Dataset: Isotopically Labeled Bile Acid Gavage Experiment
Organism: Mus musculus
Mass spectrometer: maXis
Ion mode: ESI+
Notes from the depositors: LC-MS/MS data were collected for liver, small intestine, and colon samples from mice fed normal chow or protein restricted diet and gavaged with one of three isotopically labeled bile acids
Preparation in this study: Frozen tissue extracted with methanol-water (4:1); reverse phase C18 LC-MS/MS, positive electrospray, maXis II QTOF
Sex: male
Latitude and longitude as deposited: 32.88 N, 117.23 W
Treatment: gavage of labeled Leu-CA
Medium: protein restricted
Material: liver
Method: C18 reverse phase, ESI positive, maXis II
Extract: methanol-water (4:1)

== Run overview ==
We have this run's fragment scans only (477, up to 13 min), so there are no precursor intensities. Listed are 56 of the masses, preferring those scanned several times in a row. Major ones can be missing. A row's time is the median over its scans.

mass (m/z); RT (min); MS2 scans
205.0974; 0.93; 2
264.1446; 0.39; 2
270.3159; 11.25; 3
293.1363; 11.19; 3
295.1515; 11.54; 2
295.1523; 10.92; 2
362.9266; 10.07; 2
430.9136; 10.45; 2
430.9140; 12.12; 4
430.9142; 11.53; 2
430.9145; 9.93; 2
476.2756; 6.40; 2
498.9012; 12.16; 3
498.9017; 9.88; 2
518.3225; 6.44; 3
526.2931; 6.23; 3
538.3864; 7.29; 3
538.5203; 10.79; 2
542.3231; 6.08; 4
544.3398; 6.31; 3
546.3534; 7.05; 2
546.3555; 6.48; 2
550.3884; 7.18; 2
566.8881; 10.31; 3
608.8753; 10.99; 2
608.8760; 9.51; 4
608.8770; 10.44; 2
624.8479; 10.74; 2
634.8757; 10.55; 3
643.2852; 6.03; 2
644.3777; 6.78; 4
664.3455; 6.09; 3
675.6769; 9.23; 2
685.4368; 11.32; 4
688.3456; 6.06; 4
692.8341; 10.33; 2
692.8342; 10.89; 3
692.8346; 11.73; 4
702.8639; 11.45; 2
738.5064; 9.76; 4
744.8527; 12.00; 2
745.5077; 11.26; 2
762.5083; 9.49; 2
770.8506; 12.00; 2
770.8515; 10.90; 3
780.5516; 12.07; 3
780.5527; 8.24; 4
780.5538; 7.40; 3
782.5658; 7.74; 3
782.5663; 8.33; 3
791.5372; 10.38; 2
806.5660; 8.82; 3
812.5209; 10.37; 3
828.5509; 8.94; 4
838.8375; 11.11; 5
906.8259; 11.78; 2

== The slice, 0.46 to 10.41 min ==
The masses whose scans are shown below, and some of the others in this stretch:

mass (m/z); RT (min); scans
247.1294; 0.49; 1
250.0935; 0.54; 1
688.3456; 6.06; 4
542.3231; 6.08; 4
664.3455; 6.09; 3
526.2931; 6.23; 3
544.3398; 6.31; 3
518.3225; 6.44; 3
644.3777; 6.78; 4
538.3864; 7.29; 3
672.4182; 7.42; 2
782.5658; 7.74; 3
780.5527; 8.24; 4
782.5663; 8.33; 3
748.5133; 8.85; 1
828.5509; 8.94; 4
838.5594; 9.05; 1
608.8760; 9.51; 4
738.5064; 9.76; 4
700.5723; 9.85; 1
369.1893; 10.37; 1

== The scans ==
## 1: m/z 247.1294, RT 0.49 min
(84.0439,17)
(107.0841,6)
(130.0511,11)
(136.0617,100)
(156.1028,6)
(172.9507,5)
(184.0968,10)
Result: Tentative composition C10H19N2O5+. This scan alone may not settle the call.

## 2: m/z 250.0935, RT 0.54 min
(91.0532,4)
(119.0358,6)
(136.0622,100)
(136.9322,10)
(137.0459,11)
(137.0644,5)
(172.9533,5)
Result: Tentative composition C10H12N5O3+. Another ion of the same compound would help confirm this.
Peaks: 119.0358 C5H3N4+; 136.0622 C5H6N5+; 137.0459 C5H5N4O+

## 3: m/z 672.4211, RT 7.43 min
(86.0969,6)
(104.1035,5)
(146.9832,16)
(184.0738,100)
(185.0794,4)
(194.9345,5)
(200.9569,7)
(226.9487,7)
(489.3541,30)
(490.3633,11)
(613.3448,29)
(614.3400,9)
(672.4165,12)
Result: Tentative composition C33H64NNaO9P+.
Peaks: 86.0969 C5H12N+; 200.9569 C4H3NaO6P+; 489.3541 C28H50NaO5+; 490.3633 C24H54NNaO5P+; 672.4165 C33H64NNaO9P+ (precursor)

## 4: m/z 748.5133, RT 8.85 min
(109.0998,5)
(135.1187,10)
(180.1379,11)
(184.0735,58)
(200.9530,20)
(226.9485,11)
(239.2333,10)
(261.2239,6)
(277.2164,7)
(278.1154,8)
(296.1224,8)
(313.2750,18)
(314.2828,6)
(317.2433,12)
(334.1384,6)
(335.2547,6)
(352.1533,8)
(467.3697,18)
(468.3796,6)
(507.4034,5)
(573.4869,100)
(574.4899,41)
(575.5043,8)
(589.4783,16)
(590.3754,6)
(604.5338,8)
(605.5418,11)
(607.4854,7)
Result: Tentative composition C39H75NO10P+.
Peaks: 180.1379 C11H18NO+; 184.0735 C5H15NO4P+; 277.2164 C18H29O2+; 278.1154 C11H21NO5P+; 313.2750 C19H37O3+; 352.1533 C14H27NO7P+; 507.4034 C31H55O5+; 573.4869 C37H65O4+; 575.5043 C37H67O4+; 607.4854 C37H68O4P+

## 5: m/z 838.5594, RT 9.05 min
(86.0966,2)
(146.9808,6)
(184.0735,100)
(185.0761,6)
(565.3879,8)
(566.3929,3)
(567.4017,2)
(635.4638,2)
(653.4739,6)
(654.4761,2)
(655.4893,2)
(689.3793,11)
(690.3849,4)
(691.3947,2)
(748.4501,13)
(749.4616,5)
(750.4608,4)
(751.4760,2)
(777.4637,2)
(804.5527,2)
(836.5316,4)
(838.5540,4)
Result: C46H81NO10P+; most likely C46H80NO10P as [M+H]+. No structure assigned.
Peaks: 184.0735 C5H15NO4P+; 565.3879 C29H58O8P+; 653.4739 C34H70O9P+; 838.5540 C46H81NO10P+ (precursor)

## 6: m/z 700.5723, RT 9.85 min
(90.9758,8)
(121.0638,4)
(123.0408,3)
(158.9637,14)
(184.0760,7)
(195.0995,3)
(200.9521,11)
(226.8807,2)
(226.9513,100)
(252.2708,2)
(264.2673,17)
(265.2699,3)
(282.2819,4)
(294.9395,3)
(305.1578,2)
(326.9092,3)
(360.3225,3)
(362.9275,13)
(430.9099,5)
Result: The ion is C40H78NO8+. This scan alone may not settle the call. Much of the strong signal is not assigned to this ion.

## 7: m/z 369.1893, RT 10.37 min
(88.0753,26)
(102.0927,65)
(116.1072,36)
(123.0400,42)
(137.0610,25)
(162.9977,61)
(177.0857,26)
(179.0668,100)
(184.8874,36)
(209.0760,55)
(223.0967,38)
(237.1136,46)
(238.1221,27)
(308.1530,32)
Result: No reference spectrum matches. Formula: undetermined. Small ions: 116.1072 C6H14NO+, 88.0753 C4H10NO+.

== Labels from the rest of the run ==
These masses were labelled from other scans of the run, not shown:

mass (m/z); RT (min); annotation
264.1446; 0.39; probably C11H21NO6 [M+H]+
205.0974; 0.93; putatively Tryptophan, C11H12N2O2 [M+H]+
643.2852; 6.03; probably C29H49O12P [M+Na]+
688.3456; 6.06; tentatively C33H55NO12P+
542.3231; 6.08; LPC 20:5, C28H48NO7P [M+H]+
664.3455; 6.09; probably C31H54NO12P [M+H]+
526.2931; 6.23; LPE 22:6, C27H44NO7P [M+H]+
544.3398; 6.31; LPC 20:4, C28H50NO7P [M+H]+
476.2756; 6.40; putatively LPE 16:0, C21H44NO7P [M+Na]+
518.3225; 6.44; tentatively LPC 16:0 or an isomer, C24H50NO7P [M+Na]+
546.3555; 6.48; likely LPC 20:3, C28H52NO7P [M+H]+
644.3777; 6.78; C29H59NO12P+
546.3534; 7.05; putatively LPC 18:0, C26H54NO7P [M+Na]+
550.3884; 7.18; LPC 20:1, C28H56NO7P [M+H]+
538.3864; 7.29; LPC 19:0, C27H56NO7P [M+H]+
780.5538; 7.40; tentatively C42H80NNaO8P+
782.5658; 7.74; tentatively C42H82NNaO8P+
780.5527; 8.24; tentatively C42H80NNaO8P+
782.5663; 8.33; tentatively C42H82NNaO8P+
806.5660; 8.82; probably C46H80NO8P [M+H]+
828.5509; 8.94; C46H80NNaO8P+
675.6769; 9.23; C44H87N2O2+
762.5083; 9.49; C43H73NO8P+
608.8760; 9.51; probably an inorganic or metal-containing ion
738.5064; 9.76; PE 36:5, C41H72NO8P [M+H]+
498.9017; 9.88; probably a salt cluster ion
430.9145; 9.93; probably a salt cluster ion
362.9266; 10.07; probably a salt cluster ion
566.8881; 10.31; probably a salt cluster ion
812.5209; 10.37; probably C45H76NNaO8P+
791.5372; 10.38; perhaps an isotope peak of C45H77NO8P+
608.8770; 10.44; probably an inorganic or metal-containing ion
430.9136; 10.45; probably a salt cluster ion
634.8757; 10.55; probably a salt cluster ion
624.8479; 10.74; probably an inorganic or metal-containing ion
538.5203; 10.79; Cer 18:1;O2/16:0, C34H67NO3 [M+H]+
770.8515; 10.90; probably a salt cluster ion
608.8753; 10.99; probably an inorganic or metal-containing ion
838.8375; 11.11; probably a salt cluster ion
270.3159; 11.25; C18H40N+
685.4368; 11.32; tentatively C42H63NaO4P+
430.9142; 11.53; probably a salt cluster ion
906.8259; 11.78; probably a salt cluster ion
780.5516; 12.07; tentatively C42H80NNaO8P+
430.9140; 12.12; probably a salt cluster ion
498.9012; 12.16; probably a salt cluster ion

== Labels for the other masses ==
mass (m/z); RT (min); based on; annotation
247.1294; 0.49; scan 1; tentatively C10H19N2O5+
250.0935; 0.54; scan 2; tentatively C10H12N5O3+
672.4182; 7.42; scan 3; tentatively C33H64NNaO9P+
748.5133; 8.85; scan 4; tentatively C39H75NO10P+
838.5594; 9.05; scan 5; probably C46H80NO10P [M+H]+
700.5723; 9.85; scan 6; probably C40H78NO8+ (the spectrum may be mixed)
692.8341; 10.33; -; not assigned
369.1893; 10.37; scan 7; not assigned
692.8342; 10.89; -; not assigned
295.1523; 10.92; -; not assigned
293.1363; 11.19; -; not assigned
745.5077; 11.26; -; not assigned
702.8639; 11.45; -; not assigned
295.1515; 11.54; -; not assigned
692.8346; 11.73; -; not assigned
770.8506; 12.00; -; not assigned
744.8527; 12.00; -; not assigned